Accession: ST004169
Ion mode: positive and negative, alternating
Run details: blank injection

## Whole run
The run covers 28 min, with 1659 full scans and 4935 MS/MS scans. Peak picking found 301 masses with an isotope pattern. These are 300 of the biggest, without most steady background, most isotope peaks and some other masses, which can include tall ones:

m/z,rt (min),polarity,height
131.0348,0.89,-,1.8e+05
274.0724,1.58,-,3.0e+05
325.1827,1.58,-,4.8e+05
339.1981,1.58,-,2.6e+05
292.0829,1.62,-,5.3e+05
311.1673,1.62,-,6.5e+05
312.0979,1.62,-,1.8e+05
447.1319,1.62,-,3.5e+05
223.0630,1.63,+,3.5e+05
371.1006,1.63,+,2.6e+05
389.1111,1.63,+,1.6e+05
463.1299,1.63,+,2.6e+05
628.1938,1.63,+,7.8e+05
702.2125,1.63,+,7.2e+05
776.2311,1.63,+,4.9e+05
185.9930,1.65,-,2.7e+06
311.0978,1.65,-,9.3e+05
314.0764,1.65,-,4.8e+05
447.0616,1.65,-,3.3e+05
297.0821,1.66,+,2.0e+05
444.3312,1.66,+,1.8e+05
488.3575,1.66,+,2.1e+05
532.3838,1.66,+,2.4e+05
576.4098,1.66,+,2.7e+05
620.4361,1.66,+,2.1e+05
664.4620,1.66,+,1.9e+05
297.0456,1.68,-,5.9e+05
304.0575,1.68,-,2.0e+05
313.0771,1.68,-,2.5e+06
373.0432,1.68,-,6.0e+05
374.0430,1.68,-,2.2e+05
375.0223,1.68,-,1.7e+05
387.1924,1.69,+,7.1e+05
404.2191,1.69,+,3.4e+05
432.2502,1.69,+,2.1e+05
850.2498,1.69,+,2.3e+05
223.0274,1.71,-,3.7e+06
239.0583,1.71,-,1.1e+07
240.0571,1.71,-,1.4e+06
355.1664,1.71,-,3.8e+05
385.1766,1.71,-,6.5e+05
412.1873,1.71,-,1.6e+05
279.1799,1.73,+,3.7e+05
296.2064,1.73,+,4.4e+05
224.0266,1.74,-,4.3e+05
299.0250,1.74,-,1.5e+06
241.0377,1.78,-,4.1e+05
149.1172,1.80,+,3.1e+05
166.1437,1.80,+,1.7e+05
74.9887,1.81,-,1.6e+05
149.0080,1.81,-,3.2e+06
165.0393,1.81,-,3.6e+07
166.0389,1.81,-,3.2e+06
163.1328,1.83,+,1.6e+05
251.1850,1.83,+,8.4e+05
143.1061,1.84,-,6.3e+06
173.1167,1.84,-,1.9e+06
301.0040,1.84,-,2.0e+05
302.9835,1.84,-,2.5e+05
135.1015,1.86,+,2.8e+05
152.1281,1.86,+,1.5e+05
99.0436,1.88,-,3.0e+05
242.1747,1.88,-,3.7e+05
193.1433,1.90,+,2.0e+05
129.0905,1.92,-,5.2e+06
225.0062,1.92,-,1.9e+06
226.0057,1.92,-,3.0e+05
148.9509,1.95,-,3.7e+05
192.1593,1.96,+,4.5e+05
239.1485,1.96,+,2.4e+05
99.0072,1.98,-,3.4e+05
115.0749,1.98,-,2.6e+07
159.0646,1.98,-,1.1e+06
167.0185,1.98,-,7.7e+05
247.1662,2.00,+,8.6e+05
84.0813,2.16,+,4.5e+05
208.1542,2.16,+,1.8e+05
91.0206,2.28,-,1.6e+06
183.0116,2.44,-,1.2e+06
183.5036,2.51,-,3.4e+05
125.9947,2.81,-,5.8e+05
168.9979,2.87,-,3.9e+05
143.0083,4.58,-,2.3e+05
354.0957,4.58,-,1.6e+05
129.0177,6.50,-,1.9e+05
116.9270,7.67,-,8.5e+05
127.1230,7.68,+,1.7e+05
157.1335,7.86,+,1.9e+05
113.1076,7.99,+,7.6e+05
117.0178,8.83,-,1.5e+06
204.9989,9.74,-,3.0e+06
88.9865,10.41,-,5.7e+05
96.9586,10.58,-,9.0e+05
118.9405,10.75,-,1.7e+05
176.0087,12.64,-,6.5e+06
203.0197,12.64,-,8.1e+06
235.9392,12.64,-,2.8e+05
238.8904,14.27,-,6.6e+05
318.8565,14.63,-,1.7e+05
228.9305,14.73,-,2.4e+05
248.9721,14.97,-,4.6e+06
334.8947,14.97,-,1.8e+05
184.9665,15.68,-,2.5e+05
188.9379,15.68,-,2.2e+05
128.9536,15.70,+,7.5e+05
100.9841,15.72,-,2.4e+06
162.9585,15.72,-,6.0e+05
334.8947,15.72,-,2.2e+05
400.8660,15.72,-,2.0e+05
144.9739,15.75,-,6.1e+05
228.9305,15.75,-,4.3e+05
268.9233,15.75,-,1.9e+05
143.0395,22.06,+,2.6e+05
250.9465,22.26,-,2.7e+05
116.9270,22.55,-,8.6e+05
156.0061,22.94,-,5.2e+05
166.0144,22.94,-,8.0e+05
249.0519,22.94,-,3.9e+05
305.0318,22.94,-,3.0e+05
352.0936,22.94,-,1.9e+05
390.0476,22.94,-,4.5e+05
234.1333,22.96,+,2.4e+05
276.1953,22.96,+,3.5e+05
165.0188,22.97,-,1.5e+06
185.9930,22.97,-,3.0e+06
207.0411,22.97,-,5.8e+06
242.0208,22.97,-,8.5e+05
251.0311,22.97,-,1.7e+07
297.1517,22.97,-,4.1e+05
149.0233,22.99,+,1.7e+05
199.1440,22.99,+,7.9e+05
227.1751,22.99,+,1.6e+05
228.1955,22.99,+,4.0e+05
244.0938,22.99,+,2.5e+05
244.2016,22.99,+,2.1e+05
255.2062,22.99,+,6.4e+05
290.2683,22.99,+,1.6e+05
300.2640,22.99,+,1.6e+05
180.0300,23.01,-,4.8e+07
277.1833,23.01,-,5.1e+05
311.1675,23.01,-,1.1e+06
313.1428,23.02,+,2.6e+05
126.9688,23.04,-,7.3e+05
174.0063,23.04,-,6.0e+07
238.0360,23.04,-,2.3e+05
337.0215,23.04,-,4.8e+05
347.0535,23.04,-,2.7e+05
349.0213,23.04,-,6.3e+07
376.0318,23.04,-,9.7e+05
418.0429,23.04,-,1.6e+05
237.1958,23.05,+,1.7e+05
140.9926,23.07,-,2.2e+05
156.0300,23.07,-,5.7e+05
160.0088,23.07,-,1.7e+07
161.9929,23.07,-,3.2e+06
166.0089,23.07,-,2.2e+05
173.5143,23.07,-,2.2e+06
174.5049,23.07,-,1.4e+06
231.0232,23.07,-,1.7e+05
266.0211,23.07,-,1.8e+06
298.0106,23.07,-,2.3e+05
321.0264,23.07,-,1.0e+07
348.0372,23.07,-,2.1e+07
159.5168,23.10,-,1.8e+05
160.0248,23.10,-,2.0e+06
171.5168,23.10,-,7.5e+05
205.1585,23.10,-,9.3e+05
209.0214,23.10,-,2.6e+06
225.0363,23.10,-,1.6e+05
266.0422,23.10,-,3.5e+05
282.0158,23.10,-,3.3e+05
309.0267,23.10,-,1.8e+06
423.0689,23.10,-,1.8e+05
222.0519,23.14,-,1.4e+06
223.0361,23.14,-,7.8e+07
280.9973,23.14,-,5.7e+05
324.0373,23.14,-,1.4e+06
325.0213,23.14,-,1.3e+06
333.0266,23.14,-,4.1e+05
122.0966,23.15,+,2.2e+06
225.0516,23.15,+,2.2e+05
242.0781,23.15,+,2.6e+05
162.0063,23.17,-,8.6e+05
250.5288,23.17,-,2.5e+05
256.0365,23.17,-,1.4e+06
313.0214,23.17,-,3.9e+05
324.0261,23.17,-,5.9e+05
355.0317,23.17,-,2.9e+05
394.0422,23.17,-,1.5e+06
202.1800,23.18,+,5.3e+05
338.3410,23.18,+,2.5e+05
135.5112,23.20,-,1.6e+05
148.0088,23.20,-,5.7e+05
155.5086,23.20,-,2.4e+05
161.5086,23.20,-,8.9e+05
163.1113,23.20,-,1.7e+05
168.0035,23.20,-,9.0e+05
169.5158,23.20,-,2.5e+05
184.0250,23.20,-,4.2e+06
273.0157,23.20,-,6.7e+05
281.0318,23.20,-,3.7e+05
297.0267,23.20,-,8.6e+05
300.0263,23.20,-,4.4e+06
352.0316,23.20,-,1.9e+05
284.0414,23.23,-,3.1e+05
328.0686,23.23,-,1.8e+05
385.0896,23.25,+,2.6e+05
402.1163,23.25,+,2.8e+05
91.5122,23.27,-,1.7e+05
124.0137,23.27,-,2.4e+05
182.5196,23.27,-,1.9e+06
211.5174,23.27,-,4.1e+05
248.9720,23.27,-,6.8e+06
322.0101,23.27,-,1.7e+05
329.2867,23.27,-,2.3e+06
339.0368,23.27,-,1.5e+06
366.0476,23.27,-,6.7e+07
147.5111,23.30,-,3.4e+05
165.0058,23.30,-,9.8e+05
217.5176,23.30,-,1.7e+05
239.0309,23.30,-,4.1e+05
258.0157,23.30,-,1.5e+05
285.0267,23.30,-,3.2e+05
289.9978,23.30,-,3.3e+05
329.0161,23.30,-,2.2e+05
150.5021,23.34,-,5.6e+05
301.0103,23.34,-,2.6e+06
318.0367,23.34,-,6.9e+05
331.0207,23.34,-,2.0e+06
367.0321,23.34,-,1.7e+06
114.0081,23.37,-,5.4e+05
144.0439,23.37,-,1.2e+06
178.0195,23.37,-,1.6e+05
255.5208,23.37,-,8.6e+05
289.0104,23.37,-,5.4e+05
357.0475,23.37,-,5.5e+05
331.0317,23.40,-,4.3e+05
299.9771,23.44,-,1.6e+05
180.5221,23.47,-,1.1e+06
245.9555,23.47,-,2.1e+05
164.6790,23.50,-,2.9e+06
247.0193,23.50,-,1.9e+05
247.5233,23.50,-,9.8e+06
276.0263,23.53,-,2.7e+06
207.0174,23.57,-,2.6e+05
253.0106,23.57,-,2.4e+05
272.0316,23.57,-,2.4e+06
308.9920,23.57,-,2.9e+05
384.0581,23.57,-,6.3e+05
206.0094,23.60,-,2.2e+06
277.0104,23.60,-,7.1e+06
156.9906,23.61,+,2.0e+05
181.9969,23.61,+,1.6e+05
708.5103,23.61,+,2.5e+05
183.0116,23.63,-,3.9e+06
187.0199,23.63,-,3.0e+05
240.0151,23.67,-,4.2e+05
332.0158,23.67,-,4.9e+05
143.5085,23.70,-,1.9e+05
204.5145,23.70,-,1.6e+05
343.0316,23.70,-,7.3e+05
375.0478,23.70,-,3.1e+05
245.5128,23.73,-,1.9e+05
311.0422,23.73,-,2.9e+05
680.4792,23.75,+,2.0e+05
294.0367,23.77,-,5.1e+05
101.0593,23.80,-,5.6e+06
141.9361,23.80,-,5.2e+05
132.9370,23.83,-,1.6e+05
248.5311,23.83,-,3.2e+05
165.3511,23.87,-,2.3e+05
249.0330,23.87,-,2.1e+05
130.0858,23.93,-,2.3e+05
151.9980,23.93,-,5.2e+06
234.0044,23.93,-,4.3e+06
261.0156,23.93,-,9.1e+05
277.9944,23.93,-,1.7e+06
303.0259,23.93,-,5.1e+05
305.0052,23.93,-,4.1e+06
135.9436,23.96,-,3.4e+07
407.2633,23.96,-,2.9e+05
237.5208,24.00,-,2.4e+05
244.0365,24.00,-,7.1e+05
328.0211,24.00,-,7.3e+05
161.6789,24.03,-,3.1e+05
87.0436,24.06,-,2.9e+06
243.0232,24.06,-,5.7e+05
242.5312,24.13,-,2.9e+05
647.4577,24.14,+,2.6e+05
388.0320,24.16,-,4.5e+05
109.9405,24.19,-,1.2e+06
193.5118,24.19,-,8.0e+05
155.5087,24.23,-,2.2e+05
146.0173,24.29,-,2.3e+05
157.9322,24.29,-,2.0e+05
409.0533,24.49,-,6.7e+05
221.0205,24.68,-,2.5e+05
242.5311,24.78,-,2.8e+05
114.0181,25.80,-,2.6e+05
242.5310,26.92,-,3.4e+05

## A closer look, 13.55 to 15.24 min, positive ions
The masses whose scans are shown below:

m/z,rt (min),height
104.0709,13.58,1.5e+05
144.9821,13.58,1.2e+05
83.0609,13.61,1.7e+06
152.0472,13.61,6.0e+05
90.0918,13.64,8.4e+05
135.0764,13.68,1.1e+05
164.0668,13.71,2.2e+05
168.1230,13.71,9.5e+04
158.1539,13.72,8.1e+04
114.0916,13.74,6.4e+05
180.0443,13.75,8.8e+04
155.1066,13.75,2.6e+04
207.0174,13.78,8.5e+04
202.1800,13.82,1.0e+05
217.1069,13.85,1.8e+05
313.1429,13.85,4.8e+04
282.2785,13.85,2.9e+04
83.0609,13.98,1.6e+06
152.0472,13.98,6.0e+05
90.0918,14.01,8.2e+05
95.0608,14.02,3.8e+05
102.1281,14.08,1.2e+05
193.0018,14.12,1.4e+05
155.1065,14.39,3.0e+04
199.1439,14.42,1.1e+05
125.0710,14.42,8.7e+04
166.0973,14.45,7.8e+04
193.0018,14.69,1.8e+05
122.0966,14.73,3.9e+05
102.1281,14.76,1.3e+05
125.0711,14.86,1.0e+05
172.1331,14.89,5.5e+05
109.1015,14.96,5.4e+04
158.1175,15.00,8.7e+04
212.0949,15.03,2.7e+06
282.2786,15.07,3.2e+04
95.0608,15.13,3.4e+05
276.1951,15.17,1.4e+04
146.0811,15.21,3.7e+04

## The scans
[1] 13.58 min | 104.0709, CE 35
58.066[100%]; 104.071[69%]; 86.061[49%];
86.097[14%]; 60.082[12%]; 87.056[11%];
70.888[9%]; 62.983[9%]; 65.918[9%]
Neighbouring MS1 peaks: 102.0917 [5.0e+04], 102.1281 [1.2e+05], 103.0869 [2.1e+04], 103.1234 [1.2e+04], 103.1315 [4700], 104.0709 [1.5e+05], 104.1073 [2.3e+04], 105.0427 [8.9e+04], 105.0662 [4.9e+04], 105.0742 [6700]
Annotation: Fragment formulas: 86.061 C4H8NO+, 60.082 C3H10N+, 58.066 C3H8N+. C4H10NO2+; most likely C4H9NO2 as [M+H]+. No structure assigned.

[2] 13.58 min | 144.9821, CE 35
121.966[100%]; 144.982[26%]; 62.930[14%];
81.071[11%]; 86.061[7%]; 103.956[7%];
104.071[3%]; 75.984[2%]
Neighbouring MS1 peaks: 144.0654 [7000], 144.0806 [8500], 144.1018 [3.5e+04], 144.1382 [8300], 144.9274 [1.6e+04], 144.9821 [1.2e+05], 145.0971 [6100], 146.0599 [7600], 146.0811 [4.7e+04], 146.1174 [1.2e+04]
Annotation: Reads as inorganic or metal-containing ion.

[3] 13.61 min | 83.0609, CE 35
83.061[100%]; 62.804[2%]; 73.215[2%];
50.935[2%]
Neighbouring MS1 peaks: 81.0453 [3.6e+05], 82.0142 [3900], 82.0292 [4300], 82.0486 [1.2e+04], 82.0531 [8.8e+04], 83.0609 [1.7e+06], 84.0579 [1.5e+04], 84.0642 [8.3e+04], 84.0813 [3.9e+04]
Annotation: Ion formula probably C4H7N2+. This ion alone may not settle the call.

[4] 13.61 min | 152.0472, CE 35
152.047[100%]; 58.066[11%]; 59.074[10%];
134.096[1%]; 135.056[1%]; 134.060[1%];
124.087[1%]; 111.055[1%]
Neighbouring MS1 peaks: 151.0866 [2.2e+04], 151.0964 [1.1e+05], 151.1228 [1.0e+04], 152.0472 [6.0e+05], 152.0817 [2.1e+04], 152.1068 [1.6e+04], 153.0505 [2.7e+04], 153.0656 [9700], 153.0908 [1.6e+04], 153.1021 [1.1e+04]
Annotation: [M+K]+ of C6H11NO; best candidate, uncertain: Caprolactam, OC1=NCCCCC1. This ion alone may not settle the call.

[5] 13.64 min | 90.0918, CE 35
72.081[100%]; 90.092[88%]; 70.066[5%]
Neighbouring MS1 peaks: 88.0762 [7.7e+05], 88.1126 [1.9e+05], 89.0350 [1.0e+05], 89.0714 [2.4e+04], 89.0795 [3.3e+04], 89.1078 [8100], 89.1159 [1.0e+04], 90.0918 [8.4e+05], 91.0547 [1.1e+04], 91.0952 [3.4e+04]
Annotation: [M+H]+ of C4H11NO; a weak lead is Dimethylethanolamine, CN(C)CCO or something close to it. Likely class: Organonitrogen compounds.
Chance of each structure for C4H11NO [M+H]+:
Dimethylethanolamine, CN(C)CCO, p=45%
not listed, p=55%

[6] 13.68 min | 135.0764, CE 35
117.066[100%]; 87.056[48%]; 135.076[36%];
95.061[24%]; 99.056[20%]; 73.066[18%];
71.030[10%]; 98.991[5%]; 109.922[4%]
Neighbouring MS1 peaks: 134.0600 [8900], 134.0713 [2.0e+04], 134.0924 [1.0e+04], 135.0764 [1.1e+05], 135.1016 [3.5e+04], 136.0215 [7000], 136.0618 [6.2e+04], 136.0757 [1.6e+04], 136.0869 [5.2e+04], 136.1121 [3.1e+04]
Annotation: Fragments: 117.066 C4H9N2O2+, 99.056 C4H7N2O+, 87.056 C3H7N2O+. C4H11N2O3+; most likely C4H10N2O3 as [M+H]+. No structure assigned.

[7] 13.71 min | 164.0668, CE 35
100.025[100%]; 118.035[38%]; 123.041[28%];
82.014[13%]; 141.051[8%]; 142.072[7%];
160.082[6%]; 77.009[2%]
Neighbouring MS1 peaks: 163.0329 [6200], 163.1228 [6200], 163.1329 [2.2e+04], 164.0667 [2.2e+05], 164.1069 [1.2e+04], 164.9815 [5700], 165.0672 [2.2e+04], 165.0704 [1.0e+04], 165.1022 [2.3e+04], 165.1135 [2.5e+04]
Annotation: Probably not a sample metabolite as such: magnesium adduct ion, MgC6H10N3O+.

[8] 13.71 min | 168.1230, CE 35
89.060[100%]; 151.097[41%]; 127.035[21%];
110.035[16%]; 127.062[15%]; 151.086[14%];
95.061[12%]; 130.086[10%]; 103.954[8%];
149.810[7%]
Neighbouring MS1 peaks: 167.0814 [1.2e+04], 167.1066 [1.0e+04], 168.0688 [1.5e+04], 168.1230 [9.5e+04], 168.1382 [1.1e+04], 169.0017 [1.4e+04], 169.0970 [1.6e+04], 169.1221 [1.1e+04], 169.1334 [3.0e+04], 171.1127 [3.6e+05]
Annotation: [M+NH4]+ of C6H14O4; a weak lead is Triethylene glycol, OCCOCCOCCO or something close to it. Likely class: Organooxygen compounds.
Chance of each structure for C6H14O4 [M+NH4]+:
Triethylene glycol, OCCOCCOCCO, p=44%
not listed, p=56%

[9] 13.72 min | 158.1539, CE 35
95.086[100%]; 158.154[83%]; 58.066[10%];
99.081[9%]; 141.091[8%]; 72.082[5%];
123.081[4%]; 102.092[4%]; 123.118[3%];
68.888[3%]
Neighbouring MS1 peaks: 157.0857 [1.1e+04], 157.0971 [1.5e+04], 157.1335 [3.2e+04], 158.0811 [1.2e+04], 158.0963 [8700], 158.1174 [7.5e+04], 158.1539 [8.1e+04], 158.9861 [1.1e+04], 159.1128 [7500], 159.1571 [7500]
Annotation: Assigned ions: 99.081 C6H11O+, 95.086 C7H11+, 72.082 C4H10N+, 58.066 C3H8N+. C9H20NO+; most likely C9H19NO as [M+H]+. No structure assigned. The spectrum may be mixed.

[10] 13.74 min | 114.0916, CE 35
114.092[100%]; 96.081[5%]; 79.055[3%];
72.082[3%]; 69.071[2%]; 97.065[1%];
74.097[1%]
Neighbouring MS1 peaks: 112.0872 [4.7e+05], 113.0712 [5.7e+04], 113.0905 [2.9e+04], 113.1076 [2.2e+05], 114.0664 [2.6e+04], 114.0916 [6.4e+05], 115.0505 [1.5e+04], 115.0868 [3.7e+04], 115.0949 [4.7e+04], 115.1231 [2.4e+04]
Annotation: Assigned ions: 96.081 C6H10N+, 79.055 C6H7+, 72.082 C4H10N+. [M+H]+ of C6H11NO, probably Caprolactam, OC1=NCCCCC1.
Chance of each structure for C6H11NO [M+H]+:
Caprolactam, OC1=NCCCCC1, p=71%
not listed, p=29%

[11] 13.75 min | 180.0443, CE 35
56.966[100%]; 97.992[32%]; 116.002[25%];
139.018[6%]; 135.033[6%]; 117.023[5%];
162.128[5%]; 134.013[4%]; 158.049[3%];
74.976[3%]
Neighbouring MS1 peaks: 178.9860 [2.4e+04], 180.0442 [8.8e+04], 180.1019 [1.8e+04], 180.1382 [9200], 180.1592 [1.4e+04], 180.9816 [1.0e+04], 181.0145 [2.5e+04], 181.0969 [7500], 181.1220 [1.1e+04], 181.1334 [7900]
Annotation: Probably not a sample metabolite as such: calcium adduct ion, CaC6H10N3O+.

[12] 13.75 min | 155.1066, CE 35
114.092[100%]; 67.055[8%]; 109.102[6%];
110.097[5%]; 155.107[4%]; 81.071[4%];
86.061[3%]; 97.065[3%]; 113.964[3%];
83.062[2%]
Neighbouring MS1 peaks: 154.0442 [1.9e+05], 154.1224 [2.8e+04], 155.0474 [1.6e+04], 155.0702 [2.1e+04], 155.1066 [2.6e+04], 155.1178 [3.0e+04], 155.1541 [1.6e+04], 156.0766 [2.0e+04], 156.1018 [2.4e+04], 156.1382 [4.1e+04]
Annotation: Ion formula C9H15O2+; adduct and structure open. This ion alone may not settle the call. Much of the strong signal is not assigned to this ion. The spectrum may be mixed.

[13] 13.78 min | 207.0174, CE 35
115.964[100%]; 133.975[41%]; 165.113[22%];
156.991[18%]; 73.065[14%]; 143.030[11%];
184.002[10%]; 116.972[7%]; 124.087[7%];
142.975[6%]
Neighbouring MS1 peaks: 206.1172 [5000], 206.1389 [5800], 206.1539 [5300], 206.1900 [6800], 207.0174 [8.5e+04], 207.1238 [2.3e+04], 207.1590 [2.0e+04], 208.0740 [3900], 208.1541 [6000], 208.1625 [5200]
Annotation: Reads as inorganic or metal-containing ion.

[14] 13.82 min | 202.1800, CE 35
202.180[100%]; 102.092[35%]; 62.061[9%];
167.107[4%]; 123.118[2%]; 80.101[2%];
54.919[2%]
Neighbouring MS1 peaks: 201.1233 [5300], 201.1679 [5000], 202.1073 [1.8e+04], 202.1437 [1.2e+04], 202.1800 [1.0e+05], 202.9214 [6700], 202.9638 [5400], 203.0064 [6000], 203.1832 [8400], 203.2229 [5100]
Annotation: Peaks explained: 123.118 C9H15+, 102.092 C5H12NO+, 62.061 C2H8NO+. [M+H]+ of C11H23NO2; a weak lead is 4-Hydroxy-1-(2-hydroxyethyl)-2,2,6,6-tetramethylpiperidine, CC1(C)CC(O)CC(C)(C)N1CCO or something close to it. Likely class: Piperidines.
Chance of each structure for C11H23NO2 [M+H]+:
4-Hydroxy-1-(2-hydroxyethyl)-2,2,6,6-tetramethylpiperidine, CC1(C)CC(O)CC(C)(C)N1CCO, p=39%
1-(2-hydroxyethyl)-2,2,5,6-tetramethylpiperidin-4-ol, CC1C(O)CC(C)(C)N(CCO)C1C, p=4%
1-(2-hydroxyethyl)-2,2,5,5-tetramethylpiperidin-4-ol, CC1(C)CN(CCO)C(C)(C)CC1O, p=4%
not listed, p=53%

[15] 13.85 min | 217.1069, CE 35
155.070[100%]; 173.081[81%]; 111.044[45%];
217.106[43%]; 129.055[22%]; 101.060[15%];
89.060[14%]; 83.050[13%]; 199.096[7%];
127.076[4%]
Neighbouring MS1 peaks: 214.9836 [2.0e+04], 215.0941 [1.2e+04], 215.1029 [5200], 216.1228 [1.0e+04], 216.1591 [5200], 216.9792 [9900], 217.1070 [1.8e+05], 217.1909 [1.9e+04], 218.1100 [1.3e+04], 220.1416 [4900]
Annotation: Fragments: 173.081 C8H13O4+, 155.070 C8H11O3+. [M+H]+ of C10H16O5; best candidate, uncertain: Lactone G (AA-DEG), O=C1CCCCC(=O)OCCOCCO1.
Chance of each structure for C10H16O5 [M+H]+:
Lactone G (AA-DEG), O=C1CCCCC(=O)OCCOCCO1, p=62%
not listed, p=38%

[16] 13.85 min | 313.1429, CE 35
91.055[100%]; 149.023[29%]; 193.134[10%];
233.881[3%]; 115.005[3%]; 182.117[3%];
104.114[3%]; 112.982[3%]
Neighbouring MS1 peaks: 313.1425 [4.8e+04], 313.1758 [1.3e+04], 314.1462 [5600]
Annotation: Peaks explained: 149.023 C8H5O3+, 91.055 C7H7+. [M+H]+ of C19H20O4; probably Benzyl butyl phthalate, CCCCOC(=O)c1ccccc1C(=O)OCc1ccccc1 or a near isomer. Likely class: Benzene and substituted derivatives.

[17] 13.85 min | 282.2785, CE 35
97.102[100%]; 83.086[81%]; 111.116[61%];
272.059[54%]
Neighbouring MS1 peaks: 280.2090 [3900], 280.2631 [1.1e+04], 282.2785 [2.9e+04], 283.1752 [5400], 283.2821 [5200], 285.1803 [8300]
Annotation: Assigned ions: 97.102 C7H13+, 83.086 C6H11+. Ion formula C18H36NO+; adduct and structure open.

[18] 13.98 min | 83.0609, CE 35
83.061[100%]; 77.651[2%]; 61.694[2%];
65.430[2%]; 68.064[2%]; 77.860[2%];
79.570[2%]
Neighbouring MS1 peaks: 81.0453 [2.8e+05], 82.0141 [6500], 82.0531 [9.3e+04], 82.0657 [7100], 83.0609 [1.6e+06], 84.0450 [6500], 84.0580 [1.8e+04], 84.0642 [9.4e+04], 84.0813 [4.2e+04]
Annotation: Ion formula probably C4H7N2+. This ion alone may not settle the call.

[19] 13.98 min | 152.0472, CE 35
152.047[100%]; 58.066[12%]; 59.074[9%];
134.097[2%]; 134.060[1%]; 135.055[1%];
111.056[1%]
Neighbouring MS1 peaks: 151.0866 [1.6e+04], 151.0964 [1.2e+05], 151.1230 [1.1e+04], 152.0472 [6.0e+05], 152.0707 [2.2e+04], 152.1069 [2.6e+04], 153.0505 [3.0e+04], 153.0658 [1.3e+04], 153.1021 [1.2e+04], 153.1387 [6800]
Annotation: [M+K]+ of C6H11NO; best candidate, uncertain: Caprolactam, OC1=NCCCCC1. This ion alone may not settle the call.

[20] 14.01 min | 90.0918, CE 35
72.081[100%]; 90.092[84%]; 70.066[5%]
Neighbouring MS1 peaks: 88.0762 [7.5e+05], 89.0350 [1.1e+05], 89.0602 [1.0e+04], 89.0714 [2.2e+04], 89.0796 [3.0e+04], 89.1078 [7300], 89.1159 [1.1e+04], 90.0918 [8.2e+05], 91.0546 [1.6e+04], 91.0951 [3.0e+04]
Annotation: [M+H]+ of C4H11NO; a weak lead is Dimethylethanolamine, CN(C)CCO or something close to it. Likely class: Organonitrogen compounds.
Chance of each structure for C4H11NO [M+H]+:
Dimethylethanolamine, CN(C)CCO, p=45%
not listed, p=55%

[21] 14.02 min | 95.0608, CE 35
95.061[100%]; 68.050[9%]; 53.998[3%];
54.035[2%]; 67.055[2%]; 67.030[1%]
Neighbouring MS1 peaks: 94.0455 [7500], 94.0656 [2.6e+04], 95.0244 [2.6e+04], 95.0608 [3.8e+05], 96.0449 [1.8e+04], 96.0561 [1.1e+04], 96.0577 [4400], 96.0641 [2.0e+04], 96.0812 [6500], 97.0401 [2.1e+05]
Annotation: Fragment formulas: 68.050 C4H6N+, 67.030 C3H3N2+, 54.035 C3H4N+. C5H7N2+; most likely C5H6N2 as [M+H]+. No structure assigned.
Chance of each structure for C5H6N2 [M+H]+:
2-methylpyrazine, Cc1cnccn1, p=25%
1-Vinylimidazole, C=Cn1ccnc1, p=5%
2,4-diazabicyclo[3.2.0]hepta-2,6-diene, C1=CC2NC=NC12, p=4%
not listed, p=66%

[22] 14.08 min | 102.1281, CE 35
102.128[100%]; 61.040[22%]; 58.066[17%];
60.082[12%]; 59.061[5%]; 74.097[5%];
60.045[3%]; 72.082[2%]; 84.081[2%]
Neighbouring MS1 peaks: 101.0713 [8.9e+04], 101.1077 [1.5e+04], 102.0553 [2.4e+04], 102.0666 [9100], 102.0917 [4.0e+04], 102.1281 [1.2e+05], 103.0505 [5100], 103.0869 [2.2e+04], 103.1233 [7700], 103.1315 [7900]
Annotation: Fragments: 74.097 C4H12N+, 72.082 C4H10N+, 60.082 C3H10N+, 58.066 C3H8N+. Ion formula C6H16N+; adduct and structure open. Likely class: Organonitrogen compounds.

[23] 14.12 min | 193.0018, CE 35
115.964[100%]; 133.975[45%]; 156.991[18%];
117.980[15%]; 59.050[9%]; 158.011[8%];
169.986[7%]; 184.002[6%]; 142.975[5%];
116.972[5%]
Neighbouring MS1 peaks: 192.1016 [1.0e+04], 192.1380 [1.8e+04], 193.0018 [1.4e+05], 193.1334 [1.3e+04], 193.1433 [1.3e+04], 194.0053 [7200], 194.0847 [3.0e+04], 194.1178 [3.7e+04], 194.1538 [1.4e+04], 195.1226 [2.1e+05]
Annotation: Reads as inorganic or metal-containing ion.

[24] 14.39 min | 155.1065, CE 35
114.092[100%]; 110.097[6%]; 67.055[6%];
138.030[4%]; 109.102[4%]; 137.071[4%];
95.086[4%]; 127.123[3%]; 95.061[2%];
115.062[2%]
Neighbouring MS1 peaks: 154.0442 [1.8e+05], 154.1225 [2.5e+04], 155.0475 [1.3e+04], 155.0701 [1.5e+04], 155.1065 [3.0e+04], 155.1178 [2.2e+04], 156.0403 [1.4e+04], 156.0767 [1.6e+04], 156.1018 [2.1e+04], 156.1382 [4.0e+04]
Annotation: Ion formula probably C9H15O2+. May be an in-source fragment. Much of the strong signal is not assigned to this ion. The spectrum may be mixed.

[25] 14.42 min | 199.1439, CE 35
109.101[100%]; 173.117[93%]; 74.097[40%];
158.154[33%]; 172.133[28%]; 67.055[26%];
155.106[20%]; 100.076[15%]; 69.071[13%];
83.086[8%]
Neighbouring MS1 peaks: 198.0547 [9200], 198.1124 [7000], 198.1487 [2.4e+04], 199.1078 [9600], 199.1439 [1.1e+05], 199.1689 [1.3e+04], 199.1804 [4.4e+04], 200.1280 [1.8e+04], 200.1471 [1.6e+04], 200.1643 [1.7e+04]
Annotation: Assigned product ions: 172.133 C9H18NO2+, 109.101 C8H13+, 74.097 C4H12N+, 67.055 C5H7+. Ion formula C10H19N2O2+; adduct and structure open.

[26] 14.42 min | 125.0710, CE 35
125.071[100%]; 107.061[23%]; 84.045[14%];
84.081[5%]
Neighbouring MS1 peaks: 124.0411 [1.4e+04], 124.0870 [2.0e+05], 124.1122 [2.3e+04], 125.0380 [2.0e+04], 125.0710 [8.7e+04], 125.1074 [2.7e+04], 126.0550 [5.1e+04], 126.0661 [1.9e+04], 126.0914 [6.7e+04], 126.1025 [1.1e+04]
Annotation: Assigned ions: 107.061 C6H7N2+, 84.045 C4H6NO+. Ion formula C6H9N2O+; adduct and structure open.

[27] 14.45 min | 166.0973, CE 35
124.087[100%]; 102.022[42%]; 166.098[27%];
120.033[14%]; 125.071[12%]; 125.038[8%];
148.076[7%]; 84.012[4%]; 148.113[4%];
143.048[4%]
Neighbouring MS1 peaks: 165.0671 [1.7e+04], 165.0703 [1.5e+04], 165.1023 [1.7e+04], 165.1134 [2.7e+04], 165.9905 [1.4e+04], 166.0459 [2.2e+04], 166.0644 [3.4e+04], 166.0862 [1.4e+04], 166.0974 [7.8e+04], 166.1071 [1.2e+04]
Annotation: Ion formula C8H12N3O+; adduct and structure open. This ion alone may not settle the call.

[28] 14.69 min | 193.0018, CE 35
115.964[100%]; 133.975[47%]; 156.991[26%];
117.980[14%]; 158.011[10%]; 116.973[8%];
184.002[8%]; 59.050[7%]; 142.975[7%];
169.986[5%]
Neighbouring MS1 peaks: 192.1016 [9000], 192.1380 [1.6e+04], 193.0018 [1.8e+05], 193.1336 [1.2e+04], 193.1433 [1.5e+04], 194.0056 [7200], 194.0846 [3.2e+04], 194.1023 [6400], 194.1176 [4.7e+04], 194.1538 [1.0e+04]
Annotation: Reads as inorganic or metal-containing ion.

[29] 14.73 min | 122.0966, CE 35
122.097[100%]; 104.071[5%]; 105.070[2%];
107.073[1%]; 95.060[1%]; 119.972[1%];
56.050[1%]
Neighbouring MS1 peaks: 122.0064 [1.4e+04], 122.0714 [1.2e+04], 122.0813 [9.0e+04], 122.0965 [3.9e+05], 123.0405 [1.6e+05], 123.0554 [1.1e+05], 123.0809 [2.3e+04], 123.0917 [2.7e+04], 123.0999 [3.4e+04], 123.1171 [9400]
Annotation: Fragment formulas: 105.070 C8H9+, 56.050 C3H6N+. C8H12N+; most likely C8H11N as [M+H]+. No structure assigned.

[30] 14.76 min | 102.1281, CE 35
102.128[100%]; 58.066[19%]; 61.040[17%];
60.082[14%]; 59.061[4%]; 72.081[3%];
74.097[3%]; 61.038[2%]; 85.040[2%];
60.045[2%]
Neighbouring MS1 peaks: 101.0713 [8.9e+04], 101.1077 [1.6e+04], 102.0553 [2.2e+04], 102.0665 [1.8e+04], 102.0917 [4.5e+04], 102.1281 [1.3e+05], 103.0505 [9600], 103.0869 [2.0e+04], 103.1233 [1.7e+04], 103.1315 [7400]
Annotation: Ion formula C6H16N+; adduct and structure open. Likely class: Organonitrogen compounds.

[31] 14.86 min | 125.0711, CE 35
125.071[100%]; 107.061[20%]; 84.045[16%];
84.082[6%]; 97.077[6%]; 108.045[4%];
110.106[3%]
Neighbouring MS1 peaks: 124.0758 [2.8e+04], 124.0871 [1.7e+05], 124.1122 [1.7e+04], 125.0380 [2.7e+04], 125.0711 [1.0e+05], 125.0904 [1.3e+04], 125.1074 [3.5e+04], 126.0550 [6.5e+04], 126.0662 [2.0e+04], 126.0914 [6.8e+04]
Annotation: Ion formula C6H9N2O+; adduct and structure open.

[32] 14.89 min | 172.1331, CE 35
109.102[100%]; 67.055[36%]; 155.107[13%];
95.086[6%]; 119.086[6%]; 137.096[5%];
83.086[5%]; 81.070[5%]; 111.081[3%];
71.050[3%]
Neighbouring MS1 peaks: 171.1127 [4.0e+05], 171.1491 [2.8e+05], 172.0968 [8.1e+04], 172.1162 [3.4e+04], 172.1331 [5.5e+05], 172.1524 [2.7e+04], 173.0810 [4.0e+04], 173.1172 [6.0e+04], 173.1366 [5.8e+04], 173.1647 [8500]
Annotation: Fragment formulas: 155.107 C9H15O2+, 109.102 C8H13+, 95.086 C7H11+, 67.055 C5H7+. Ion formula C9H18NO2+; adduct and structure open.

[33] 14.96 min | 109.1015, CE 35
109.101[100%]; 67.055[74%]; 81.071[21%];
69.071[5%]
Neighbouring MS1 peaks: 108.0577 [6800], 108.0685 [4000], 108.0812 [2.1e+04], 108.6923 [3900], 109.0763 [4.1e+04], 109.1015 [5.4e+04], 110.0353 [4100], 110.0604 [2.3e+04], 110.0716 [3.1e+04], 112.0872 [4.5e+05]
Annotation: Peaks explained: 81.071 C6H9+, 69.071 C5H9+, 67.055 C5H7+. Ion formula C8H13+; adduct and structure open.

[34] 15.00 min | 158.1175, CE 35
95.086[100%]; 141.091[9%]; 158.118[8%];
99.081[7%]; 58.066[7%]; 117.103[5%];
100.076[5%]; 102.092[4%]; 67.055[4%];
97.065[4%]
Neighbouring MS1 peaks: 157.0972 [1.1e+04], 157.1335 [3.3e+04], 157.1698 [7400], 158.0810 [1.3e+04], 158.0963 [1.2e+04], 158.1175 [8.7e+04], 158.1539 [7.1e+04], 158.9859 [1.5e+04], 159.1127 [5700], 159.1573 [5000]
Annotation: Fragment formulas: 141.091 C8H13O2+, 99.081 C6H11O+, 95.086 C7H11+. Ion formula C8H16NO2+; adduct and structure open.
Chance of each structure for C8H15NO2 [M+H]+:
tranexamic acid, NCC1CCC(C(=O)O)CC1, p=25%
not listed, p=75%

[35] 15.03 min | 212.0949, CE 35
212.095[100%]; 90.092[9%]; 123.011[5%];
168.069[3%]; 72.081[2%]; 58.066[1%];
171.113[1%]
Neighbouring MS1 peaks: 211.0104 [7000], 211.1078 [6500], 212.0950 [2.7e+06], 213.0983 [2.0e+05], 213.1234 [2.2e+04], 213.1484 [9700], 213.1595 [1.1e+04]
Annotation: Peaks explained: 168.069 C5H14NO3S+, 123.011 C3H7O3S+, 90.092 C4H12NO+, 72.081 C4H10N+, 58.066 C3H8N+. Ion formula C7H18NO4S+; adduct and structure open. Likely class: Organic sulfonic acids and derivatives.

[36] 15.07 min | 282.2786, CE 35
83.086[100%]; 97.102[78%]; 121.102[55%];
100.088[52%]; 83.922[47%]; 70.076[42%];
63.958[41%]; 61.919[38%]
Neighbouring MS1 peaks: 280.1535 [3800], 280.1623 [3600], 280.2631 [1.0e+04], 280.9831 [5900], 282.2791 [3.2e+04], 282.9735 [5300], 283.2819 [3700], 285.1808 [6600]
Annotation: Fragment formulas: 121.102 C9H13+, 97.102 C7H13+, 83.086 C6H11+. Ion formula probably C18H36NO+.

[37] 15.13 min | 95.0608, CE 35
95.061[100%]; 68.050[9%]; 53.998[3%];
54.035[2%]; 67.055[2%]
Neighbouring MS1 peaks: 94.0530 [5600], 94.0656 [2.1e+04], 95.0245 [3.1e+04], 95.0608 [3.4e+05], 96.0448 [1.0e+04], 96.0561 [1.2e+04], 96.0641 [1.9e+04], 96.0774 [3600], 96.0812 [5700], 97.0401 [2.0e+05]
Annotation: Fragment formulas: 68.050 C4H6N+, 54.035 C3H4N+. C5H7N2+; most likely C5H6N2 as [M+H]+. No structure assigned.
Chance of each structure for C5H6N2 [M+H]+:
Glutaronitrile, N#CCCCC#N, p=15%
2-methylpyrazine, Cc1cnccn1, p=7%
not listed, p=78%

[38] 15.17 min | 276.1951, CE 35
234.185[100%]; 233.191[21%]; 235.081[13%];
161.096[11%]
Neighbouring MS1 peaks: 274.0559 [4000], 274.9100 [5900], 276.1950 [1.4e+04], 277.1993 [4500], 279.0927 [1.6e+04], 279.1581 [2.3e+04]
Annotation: Ion formula probably C17H26NO2+.

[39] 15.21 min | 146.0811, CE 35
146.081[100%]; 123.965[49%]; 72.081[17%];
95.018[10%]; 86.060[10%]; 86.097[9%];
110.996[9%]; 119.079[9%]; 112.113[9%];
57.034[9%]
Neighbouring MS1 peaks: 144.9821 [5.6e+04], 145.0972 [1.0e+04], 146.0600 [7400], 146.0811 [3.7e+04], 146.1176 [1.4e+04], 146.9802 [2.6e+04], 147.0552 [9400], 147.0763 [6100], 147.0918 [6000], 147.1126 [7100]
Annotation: Fragment formulas: 86.060 C4H8NO+, 72.081 C4H10N+, 57.034 C3H5O+. Ion formula probably C6H12NO3+.

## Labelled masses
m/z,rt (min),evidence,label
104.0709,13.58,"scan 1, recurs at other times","probably C4H9NO2 [M+H]+ (perhaps background, or a peak's tail)"
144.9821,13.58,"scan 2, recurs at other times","probably an inorganic or metal-containing ion (perhaps background, or a peak's tail)"
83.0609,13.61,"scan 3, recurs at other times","tentatively C4H7N2+ (perhaps background, or a peak's tail)"
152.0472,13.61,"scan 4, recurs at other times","tentatively Caprolactam, C6H11NO [M+K]+, usually a lab contaminant (perhaps background, or a peak's tail)"
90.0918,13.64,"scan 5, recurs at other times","tentatively Dimethylethanolamine or an isomer, C4H11NO [M+H]+ (perhaps background, or a peak's tail)"
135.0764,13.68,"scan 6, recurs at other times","probably C4H10N2O3 [M+H]+ (perhaps background, or a peak's tail)"
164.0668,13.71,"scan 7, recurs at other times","probably a magnesium adduct ion (perhaps background, or a peak's tail)"
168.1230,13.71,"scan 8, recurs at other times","tentatively Triethylene glycol or an isomer, C6H14O4 [M+NH4]+, usually a lab contaminant (perhaps background, or a peak's tail)"
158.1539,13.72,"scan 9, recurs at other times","probably C9H19NO [M+H]+ (the spectrum may be mixed) (perhaps background, or a peak's tail)"
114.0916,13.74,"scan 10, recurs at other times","likely Caprolactam, C6H11NO [M+H]+, usually a lab contaminant (perhaps background, or a peak's tail)"
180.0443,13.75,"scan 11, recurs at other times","probably a calcium adduct ion (perhaps background, or a peak's tail)"
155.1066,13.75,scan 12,probably C9H15O2+ (the spectrum may be mixed)
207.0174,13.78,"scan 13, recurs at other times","probably an inorganic or metal-containing ion (perhaps background, or a peak's tail)"
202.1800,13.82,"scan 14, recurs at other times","tentatively 4-Hydroxy-1-(2-hydroxyethyl)-2,2,6,6-tetramethylpiperidine or an isomer, C11H23NO2 [M+H]+, usually a lab contaminant (perhaps background, or a peak's tail)"
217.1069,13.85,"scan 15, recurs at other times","tentatively Lactone G (AA-DEG), C10H16O5 [M+H]+, usually a lab contaminant (perhaps background, or a peak's tail)"
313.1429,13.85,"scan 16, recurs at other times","likely Benzyl butyl phthalate or an isomer, C19H20O4 [M+H]+, usually a lab contaminant (perhaps background, or a peak's tail)"
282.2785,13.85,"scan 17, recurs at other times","C18H36NO+ (perhaps background, or a peak's tail)"
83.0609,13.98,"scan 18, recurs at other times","tentatively C4H7N2+ (perhaps background, or a peak's tail)"
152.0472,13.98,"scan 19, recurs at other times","tentatively Caprolactam, C6H11NO [M+K]+, usually a lab contaminant (perhaps background, or a peak's tail)"
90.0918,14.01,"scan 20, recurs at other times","tentatively Dimethylethanolamine or an isomer, C4H11NO [M+H]+ (perhaps background, or a peak's tail)"
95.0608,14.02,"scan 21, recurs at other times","probably C5H6N2 [M+H]+ (perhaps background, or a peak's tail)"
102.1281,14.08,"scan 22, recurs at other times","C6H16N+ (perhaps background, or a peak's tail)"
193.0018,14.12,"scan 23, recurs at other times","probably an inorganic or metal-containing ion (perhaps background, or a peak's tail)"
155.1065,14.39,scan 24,tentatively C9H15O2+ (the spectrum may be mixed)
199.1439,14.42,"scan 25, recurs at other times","C10H19N2O2+ (perhaps background, or a peak's tail)"
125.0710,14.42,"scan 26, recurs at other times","C6H9N2O+ (perhaps background, or a peak's tail)"
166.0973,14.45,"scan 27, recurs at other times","probably C8H12N3O+ (perhaps background, or a peak's tail)"
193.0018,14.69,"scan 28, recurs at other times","probably an inorganic or metal-containing ion (perhaps background, or a peak's tail)"
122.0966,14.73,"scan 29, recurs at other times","probably C8H11N [M+H]+ (perhaps background, or a peak's tail)"
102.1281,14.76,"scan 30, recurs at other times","C6H16N+ (perhaps background, or a peak's tail)"
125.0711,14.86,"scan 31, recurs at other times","C6H9N2O+ (perhaps background, or a peak's tail)"
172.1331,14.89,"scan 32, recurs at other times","C9H18NO2+ (perhaps background, or a peak's tail)"
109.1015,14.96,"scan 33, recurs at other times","C8H13+ (perhaps background, or a peak's tail)"
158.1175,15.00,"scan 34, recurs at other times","C8H16NO2+ (perhaps background, or a peak's tail)"
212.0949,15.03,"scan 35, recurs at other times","C7H18NO4S+ (perhaps background, or a peak's tail)"
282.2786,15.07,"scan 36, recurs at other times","tentatively C18H36NO+ (perhaps background, or a peak's tail)"
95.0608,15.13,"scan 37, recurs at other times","probably C5H6N2 [M+H]+ (perhaps background, or a peak's tail)"
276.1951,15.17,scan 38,tentatively C17H26NO2+
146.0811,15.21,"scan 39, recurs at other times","tentatively C6H12NO3+ (perhaps background, or a peak's tail)"